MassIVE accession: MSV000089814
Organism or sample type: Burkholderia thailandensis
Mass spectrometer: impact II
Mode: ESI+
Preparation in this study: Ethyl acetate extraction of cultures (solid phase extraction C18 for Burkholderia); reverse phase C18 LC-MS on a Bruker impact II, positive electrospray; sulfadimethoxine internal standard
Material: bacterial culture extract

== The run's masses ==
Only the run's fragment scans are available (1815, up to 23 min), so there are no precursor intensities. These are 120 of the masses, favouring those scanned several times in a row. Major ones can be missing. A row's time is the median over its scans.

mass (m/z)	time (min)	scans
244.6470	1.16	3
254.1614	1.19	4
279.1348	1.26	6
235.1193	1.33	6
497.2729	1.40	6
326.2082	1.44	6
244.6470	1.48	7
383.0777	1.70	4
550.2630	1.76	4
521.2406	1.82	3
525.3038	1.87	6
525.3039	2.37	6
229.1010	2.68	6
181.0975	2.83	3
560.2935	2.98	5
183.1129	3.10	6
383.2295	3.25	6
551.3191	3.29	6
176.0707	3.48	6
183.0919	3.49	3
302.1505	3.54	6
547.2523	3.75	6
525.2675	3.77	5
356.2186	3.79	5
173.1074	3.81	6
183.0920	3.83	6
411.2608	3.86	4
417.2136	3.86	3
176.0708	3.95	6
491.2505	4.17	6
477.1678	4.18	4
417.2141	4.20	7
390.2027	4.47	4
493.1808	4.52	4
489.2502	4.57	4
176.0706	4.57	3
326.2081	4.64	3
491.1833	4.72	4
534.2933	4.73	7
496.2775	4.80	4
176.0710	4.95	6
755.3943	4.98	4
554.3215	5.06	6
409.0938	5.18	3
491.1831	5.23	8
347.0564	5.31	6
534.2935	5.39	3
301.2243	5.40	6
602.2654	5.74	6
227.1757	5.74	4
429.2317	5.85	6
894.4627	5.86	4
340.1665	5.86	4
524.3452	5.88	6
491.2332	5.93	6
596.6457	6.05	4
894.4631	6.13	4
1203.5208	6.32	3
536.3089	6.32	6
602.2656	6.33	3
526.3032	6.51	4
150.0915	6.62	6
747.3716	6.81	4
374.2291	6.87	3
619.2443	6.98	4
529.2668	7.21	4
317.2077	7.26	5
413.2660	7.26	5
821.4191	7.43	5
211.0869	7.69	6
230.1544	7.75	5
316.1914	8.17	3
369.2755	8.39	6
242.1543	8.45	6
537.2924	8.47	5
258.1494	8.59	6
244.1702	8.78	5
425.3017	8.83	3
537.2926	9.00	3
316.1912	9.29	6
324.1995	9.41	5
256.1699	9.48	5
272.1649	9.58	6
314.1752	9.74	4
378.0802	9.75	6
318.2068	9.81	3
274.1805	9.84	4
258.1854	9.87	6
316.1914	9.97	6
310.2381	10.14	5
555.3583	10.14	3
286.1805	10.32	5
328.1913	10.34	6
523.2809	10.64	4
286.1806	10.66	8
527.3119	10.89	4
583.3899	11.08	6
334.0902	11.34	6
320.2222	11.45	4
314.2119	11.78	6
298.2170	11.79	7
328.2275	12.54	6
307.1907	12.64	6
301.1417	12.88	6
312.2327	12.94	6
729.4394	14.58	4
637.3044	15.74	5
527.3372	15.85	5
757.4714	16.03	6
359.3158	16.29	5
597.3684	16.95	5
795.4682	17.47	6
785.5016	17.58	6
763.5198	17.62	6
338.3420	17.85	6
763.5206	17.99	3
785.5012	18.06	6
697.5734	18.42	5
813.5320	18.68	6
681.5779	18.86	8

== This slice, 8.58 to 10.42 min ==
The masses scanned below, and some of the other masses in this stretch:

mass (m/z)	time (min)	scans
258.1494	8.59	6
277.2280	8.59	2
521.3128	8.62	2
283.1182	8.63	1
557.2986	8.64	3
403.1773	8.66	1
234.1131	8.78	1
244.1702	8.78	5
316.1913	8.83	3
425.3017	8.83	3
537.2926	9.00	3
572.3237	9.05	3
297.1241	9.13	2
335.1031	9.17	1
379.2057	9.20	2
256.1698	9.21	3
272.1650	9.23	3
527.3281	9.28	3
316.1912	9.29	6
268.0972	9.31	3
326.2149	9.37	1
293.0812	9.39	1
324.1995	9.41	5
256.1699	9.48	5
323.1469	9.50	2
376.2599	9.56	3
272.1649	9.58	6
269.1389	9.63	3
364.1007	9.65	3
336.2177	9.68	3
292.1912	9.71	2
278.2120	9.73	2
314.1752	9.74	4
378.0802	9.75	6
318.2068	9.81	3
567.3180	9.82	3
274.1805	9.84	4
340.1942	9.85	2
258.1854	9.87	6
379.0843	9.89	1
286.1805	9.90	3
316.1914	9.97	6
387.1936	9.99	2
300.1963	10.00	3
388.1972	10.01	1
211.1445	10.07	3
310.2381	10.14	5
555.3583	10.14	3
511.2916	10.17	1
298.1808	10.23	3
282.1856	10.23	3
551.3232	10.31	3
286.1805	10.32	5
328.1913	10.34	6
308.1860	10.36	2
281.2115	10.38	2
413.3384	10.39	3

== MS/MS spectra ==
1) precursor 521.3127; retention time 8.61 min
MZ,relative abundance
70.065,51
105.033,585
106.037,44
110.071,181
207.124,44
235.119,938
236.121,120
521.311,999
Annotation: Small ions: 110.071 C5H8N3+, 70.065 C4H8N+. Often a marker: 110.071 (histidine immonium); isomers are possible.

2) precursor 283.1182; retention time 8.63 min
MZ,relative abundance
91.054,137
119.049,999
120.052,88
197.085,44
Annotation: Tentative formulas, best first: C14H19O6+, score 0.46. Small ions: 91.054 C7H7+.

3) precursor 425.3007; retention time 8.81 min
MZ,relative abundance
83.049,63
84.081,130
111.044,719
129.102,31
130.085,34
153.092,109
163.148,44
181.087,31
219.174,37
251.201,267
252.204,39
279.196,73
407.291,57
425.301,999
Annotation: Ion formula probably C23H41N2O5+. Confidence 0.66.
Assigned peaks: 83.049: C5H7O+ | 84.081: C5H10N+ | 111.044: C6H7O2+ | 129.102: C6H13N2O+ | 130.085: C6H12NO2+ | 153.092: C9H13O2+ | 163.148: C12H19+ | 181.087: C10H13O3+ | 219.174: C15H23O+ | 251.201: C16H27O2+ (C7H14N2O3 lost) | 279.196: C17H27O3+ (C6H14N2O2 lost) | 407.291: C23H39N2O4+ (H2O lost) | 425.301: C23H41N2O5+ (precursor)

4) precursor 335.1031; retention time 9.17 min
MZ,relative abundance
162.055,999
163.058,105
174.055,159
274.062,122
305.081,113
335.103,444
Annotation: Tentatively O=c1[nH]c2ccccc2c(O)c1Cc1c(O)c2ccccc2[nH]c1=O (C19H14N2O4, [M+H]+). Confidence 0.55.
Assigned peaks: 162.055: C9H8NO2+ (C10H7NO2 lost) | 174.055: C10H8NO2+ (C9H7NO2 lost) | 274.062: C18H10O3+• | 335.103: C19H15N2O4+ (precursor)
Ranked candidates for C19H14N2O4 [M+H]+: O=c1[nH]c2ccccc2c(O)c1Cc1c(O)c2ccccc2[nH]c1=O (55%) | other (45%)

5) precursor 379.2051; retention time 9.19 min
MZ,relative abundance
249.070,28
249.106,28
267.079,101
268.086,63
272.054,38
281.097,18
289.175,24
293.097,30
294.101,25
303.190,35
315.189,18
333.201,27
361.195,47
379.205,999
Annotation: Ion formula probably C20H31N2O3S+. Confidence 0.74.
Assigned peaks: 249.070: C12H13N2O2S+ (C8H18O lost) | 249.106: C13H17N2OS+ (C7H14O2 lost) | 267.079: C12H15N2O3S+ (C8H16 lost) | 303.190: C18H27N2S+ (C2H4O3 lost) | 315.189: C19H27N2S+ (CH2O2 + H2O lost) | 361.195: C20H29N2O2S+ (H2O lost) | 379.205: C20H31N2O3S+ (precursor)

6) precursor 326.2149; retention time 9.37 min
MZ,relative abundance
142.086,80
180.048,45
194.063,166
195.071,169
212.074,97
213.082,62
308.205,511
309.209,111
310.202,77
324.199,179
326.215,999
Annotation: Tentative formulas, best first: C18H32NO2S+, score 0.83. Top candidate: [M+H]+ of C18H31NO2S. If C18H32NO2S+: assigned ions: 308.205 C18H30NOS+, 212.074 C10H14NO2S+, 142.086 C7H12NO2+. Mass differences fit H2O to 308.205.

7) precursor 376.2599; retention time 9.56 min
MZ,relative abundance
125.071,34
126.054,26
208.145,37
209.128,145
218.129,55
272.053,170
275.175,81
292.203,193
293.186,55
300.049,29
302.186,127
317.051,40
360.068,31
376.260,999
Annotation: Tentatively CC(C)(C)C(=O)Nc1cc(NC(=O)C(C)(C)C)cc(NC(=O)C(C)(C)C)c1 (C21H33N3O3, [M+H]+). Confidence 0.54. Class: Benzene and substituted derivatives.
Assigned peaks: 125.071: C6H9N2O+ | 208.145: C11H18N3O+ (C10H16O2 lost) | 209.128: C11H17N2O2+ (C10H17NO lost) | 218.129: C12H16N3O+ (C9H18O2 lost) | 275.175: C16H23N2O2+ (C5H11NO lost) | 292.203: C18H28O3+• | 293.186: C16H25N2O3+ (C5H9N lost) | 302.186: C17H24N3O2+ (C4H10O lost) | 376.260: C21H34N3O3+ (precursor)
Ranked candidates for C21H33N3O3 [M+H]+: CC(C)(C)C(=O)Nc1cc(NC(=O)C(C)(C)C)cc(NC(=O)C(C)(C)C)c1 (54%) | other (46%)

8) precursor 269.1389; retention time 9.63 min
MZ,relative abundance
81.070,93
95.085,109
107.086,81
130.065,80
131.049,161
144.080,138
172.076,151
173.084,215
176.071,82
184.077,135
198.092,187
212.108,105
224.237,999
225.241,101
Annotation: Small ions: 144.080 C10H10N+, 130.065 C9H8N+, 107.086 C8H11+, 95.085 C7H11+, 81.070 C6H9+.

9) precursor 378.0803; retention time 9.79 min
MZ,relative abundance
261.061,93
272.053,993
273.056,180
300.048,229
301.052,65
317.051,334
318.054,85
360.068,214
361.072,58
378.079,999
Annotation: Tentative formulas, best first: C21H16NO4S+, score 0.53. If C21H16NO4S+: assigned ions: 360.068 C21H14NO3S+, 300.048 C19H10NOS+, 272.053 C18H10NS+. Mass differences fit H2O to 360.068.

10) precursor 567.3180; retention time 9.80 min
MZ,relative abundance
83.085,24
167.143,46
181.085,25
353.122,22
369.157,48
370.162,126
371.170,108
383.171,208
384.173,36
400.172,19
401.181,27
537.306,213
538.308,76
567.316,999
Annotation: Mass differences fit CH2O to 537.306. Small ions: 83.085 C6H11+.

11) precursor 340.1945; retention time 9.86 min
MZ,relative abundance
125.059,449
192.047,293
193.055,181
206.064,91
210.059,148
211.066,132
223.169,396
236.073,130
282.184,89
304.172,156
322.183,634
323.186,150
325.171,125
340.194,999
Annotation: Ion formula probably C18H30NO3S+. Confidence 0.59.
Assigned peaks: 125.059: C7H9O2+ | 193.055: C10H11NOS+• | 210.059: C10H12NO2S+ (C8H18O lost) | 211.066: C10H13NO2S+• | 223.169: C14H23O2+ (C4H7NOS lost) | 304.172: C18H26NOS+ (2 H2O lost) | 322.183: C18H28NO2S+ (H2O lost) | 325.171: C17H27NO3S+• | 340.194: C18H30NO3S+ (precursor)

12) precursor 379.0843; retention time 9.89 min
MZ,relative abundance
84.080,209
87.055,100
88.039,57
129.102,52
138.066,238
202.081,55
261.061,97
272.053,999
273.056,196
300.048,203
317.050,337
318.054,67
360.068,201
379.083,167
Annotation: Small ions: 138.066 C6H8N3O+, 88.039 C3H6NO2+, 87.055 C3H7N2O+, 84.080 C5H10N+. Often a marker: 84.080 (lysine or pipecolate immonium); isomers are possible.

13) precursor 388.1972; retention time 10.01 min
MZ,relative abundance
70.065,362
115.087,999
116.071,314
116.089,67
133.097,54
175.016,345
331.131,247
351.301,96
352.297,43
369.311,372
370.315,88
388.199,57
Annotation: Small ions: 133.097 C5H13N2O2+, 116.071 C5H10NO2+, 115.087 C5H11N2O+, 70.065 C4H8N+. Often a marker: 70.065 (proline immonium); isomers are possible.

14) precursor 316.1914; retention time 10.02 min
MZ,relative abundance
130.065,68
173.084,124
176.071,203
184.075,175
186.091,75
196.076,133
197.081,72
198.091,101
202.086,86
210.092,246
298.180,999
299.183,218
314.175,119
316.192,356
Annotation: Ion C19H26NO3+, likely [M+H]+ of C19H25NO3; structure open. Confidence 0.91.
Assigned peaks: 130.065: C9H8N+ (C10H18O3 lost) | 173.084: C11H11NO+• | 176.071: C10H10NO2+ (C9H16O lost) | 184.075: C12H10NO+ (C7H16O2 lost) | 186.091: C12H12NO+ (C7H14O2 lost) | 198.091: C13H12NO+ (C6H14O2 lost) | 202.086: C12H12NO2+ (C7H14O lost) | 298.180: C19H24NO2+ (H2O lost) | 316.192: C19H26NO3+ (precursor)

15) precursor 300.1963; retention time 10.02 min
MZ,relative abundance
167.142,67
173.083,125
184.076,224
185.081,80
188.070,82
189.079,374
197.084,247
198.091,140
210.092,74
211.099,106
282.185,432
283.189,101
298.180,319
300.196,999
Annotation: Formula C19H25NO2 ([M+H]+), rings plus double bonds: 8. No structure assigned.
Assigned peaks: 167.142: C11H19O+ (C8H7NO lost) | 173.083: C11H11NO+• | 184.076: C12H10NO+ (C7H16O lost) | 188.070: C11H10NO2+ (C8H16 lost) | 189.079: C11H11NO2+• | 197.084: C13H11NO+• | 198.091: C13H12NO+ (C6H14O lost) | 211.099: C14H13NO+• | 282.185: C19H24NO+ (H2O lost) | 300.196: C19H26NO2+ (precursor)

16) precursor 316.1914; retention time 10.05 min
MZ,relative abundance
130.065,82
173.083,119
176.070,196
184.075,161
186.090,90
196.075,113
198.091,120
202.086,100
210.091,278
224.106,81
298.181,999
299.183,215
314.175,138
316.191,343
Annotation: Ion C19H26NO3+, likely [M+H]+ of C19H25NO3; structure open. Confidence 0.90.
Assigned peaks: 130.065: C9H8N+ (C10H18O3 lost) | 173.083: C11H11NO+• | 176.070: C10H10NO2+ (C9H16O lost) | 184.075: C12H10NO+ (C7H16O2 lost) | 198.091: C13H12NO+ (C6H14O2 lost) | 202.086: C12H12NO2+ (C7H14O lost) | 298.181: C19H24NO2+ (H2O lost) | 316.191: C19H26NO3+ (precursor)

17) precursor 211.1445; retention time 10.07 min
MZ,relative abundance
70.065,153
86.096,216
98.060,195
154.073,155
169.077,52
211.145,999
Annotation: Ion C11H19N2O2+, likely [M+H]+ of C11H18N2O2; structure open. Confidence 0.95.
Assigned peaks: 70.065: C4H8N+ (C7H11NO2 lost) | 86.096: C5H12N+ (C6H7NO2 lost) | 98.060: C5H8NO+ (C6H11NO lost) | 154.073: C7H10N2O2+• | 211.145: C11H19N2O2+ (precursor)
Ranked candidates for C11H18N2O2 [M+H]+: Cyclo(proline-leucine), CC(C)CC1NC(=O)C2CCCN2C1=O (48%) | CCCCC1NC(=O)C2CCCN2C1=O (11%) | other (41%)

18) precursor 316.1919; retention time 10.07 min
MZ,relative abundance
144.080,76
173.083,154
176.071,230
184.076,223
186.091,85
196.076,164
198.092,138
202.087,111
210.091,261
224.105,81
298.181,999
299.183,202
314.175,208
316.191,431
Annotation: Ion C19H26NO3+, likely [M+H]+ of C19H25NO3; structure open. Confidence 0.90.
Assigned peaks: 144.080: C10H10N+ (C9H16O3 lost) | 173.083: C11H11NO+• | 176.071: C10H10NO2+ (C9H16O lost) | 184.076: C12H10NO+ (C7H16O2 lost) | 186.091: C12H12NO+ (C7H14O2 lost) | 198.092: C13H12NO+ (C6H14O2 lost) | 202.087: C12H12NO2+ (C7H14O lost) | 298.181: C19H24NO2+ (H2O lost) | 316.191: C19H26NO3+ (precursor)

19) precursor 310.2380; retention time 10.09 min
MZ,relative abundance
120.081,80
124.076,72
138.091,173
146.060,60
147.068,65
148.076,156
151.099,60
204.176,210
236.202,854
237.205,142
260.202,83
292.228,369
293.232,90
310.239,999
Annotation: The ion is C18H32NO3+. Confidence 0.99.
Assigned peaks: 120.081: C8H10N+ (C10H22O3 lost) | 124.076: C7H10NO+ (C11H22O2 lost) | 138.091: C8H12NO+ (C10H20O2 lost) | 146.060: C9H8NO+ | 148.076: C9H10NO+ | 236.202: C15H26NO+ (C3H6O2 lost) | 260.202: C17H26NO+ | 292.228: C18H30NO2+ (H2O lost) | 310.239: C18H32NO3+ (precursor)

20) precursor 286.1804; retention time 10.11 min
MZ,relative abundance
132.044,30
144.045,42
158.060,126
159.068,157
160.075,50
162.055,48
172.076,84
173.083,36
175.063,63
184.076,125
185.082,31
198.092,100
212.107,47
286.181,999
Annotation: Level 2: C18H23NO2 | [M+H]+ | C(C)CCCC=CCc1c(C)c(O)c2ccccc2[n+]1[O-].
Assigned peaks: 132.044: C8H6NO+ (C10H18O lost) | 144.045: C9H6NO+ (C9H18O lost) | 158.060: C10H8NO+ (C8H16O lost) | 159.068: C10H9NO+• | 162.055: C9H8NO2+ (C9H16 lost) | 172.076: C11H10NO+ (C7H14O lost) | 173.083: C11H11NO+• | 175.063: C10H9NO2+• | 184.076: C12H10NO+ (C6H14O lost) | 198.092: C13H12NO+ (C5H12O lost) | 212.107: C14H14NO+ (C4H10O lost) | 286.181: C18H24NO2+ (precursor)

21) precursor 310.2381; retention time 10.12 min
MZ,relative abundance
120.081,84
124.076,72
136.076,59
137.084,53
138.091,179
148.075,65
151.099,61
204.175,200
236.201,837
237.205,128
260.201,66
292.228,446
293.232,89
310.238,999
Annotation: The ion is C18H32NO3+. Confidence 0.99.
Assigned peaks: 120.081: C8H10N+ (C10H22O3 lost) | 124.076: C7H10NO+ (C11H22O2 lost) | 136.076: C8H10NO+ (C10H22O2 lost) | 138.091: C8H12NO+ (C10H20O2 lost) | 148.075: C9H10NO+ | 204.175: C14H22N+ (C4H10O3 lost) | 236.201: C15H26NO+ (C3H6O2 lost) | 260.201: C17H26NO+ | 292.228: C18H30NO2+ (H2O lost) | 310.238: C18H32NO3+ (precursor)

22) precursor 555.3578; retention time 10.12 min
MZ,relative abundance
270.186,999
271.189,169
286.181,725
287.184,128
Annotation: Tentative formulas, best first: C28H51N4O5S+, score 0.11.

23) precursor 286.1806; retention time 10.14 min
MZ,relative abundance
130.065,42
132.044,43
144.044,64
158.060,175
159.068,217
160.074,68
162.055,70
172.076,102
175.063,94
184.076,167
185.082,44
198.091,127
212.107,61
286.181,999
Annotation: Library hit: C(C=CCc1c(C)c(O)c2ccccc2[n+]1[O-])CCCC; C18H23NO2; [M+H]+.
Assigned peaks: 130.065: C9H8N+ (C9H16O2 lost) | 132.044: C8H6NO+ (C10H18O lost) | 144.044: C9H6NO+ (C9H18O lost) | 158.060: C10H8NO+ (C8H16O lost) | 159.068: C10H9NO+• | 162.055: C9H8NO2+ (C9H16 lost) | 172.076: C11H10NO+ (C7H14O lost) | 175.063: C10H9NO2+• | 184.076: C12H10NO+ (C6H14O lost) | 198.091: C13H12NO+ (C5H12O lost) | 212.107: C14H14NO+ (C4H10O lost) | 286.181: C18H24NO2+ (precursor)

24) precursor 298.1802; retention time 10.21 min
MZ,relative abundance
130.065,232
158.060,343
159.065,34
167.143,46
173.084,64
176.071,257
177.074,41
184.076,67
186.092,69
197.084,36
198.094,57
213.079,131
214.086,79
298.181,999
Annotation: The ion is C19H24NO2+. Confidence 0.98.
Assigned peaks: 130.065: C9H8N+ (C10H16O2 lost) | 158.060: C10H8NO+ (C9H16O lost) | 167.143: C11H19O+ (C8H5NO lost) | 173.084: C11H11NO+• | 176.071: C10H10NO2+ (C9H14 lost) | 184.076: C12H10NO+ (C7H14O lost) | 186.092: C12H12NO+ (C7H12O lost) | 197.084: C13H11NO+• | 213.079: C13H11NO2+• | 214.086: C13H12NO2+ (C6H12 lost) | 298.181: C19H24NO2+ (precursor)

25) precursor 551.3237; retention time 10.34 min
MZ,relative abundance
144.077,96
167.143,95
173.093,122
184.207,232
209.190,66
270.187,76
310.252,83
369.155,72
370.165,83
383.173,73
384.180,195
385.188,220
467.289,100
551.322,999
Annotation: Tentative formulas, best first: C31H43N4O5+, score 0.11. Small ions: 167.143 C11H19O+, 144.077 C5H10N3O2+.

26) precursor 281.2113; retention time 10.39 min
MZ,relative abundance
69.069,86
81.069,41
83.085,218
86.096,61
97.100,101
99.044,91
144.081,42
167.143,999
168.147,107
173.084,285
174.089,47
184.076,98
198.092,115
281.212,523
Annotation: The ion is C17H29O3+. This scan alone may not settle the call. Confidence 0.92.
Assigned peaks: 69.069: C5H9+ | 81.069: C6H9+ | 83.085: C6H11+ (C11H18O3 lost) | 97.100: C7H13+ (C10H16O3 lost) | 99.044: C5H7O2+ (C12H22O lost) | 167.143: C11H19O+ (C6H10O2 lost) | 281.212: C17H29O3+ (precursor)

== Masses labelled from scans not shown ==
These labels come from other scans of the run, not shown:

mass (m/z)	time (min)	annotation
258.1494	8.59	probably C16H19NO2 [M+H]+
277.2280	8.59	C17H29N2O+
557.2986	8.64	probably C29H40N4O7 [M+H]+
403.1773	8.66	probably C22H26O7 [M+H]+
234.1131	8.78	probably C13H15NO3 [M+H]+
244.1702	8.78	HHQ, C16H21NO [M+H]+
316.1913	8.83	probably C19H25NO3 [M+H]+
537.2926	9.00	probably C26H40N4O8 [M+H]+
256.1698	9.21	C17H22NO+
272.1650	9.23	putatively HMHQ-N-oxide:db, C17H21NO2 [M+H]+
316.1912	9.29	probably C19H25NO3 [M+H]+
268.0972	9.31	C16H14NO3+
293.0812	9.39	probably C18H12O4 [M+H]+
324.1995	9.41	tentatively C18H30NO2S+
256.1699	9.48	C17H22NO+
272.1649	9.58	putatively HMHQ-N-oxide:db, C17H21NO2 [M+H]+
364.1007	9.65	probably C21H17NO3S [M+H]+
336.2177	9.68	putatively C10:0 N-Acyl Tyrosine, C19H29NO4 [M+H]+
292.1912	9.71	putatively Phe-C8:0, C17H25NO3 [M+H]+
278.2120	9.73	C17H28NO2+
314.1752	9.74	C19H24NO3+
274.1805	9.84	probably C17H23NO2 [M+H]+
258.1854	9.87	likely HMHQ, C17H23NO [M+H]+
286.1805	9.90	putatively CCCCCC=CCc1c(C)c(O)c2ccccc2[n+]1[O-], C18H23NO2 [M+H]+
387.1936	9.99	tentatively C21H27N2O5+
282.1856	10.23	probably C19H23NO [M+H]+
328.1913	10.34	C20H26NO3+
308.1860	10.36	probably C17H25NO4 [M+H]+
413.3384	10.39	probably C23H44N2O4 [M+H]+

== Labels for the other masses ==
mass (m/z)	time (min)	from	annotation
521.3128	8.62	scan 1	unlabelled
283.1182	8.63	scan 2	unlabelled
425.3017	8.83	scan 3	tentatively C23H41N2O5+
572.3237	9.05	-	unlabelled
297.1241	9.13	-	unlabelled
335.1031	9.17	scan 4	tentatively O=c1[nH]c2ccccc2c(O)c1Cc1c(O)c2ccccc2[nH]c1=O, C19H14N2O4 [M+H]+
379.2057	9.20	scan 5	tentatively C20H31N2O3S+
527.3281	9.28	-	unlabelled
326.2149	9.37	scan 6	unlabelled
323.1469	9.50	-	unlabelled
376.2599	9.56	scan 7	tentatively CC(C)(C)C(=O)Nc1cc(NC(=O)C(C)(C)C)cc(NC(=O)C(C)(C)C)c1, C21H33N3O3 [M+H]+, usually a lab contaminant
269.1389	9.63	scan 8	unlabelled
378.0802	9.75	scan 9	unlabelled
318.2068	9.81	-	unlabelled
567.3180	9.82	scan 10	unlabelled
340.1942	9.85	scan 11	tentatively C18H30NO3S+
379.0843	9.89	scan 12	unlabelled
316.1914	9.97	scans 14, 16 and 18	probably C19H25NO3 [M+H]+
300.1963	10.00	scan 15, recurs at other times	probably C19H25NO2 [M+H]+ (perhaps background, or a peak's tail)
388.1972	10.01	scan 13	unlabelled
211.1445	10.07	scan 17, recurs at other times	probably C11H18N2O2 [M+H]+ (perhaps background, or a peak's tail)
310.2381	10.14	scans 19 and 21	C18H32NO3+
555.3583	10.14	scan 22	unlabelled
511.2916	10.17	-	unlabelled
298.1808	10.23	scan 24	C19H24NO2+
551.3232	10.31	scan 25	unlabelled
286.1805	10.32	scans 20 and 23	putatively CCCCCC=CCc1c(C)c(O)c2ccccc2[n+]1[O-], C18H23NO2 [M+H]+
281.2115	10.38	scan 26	probably C17H29O3+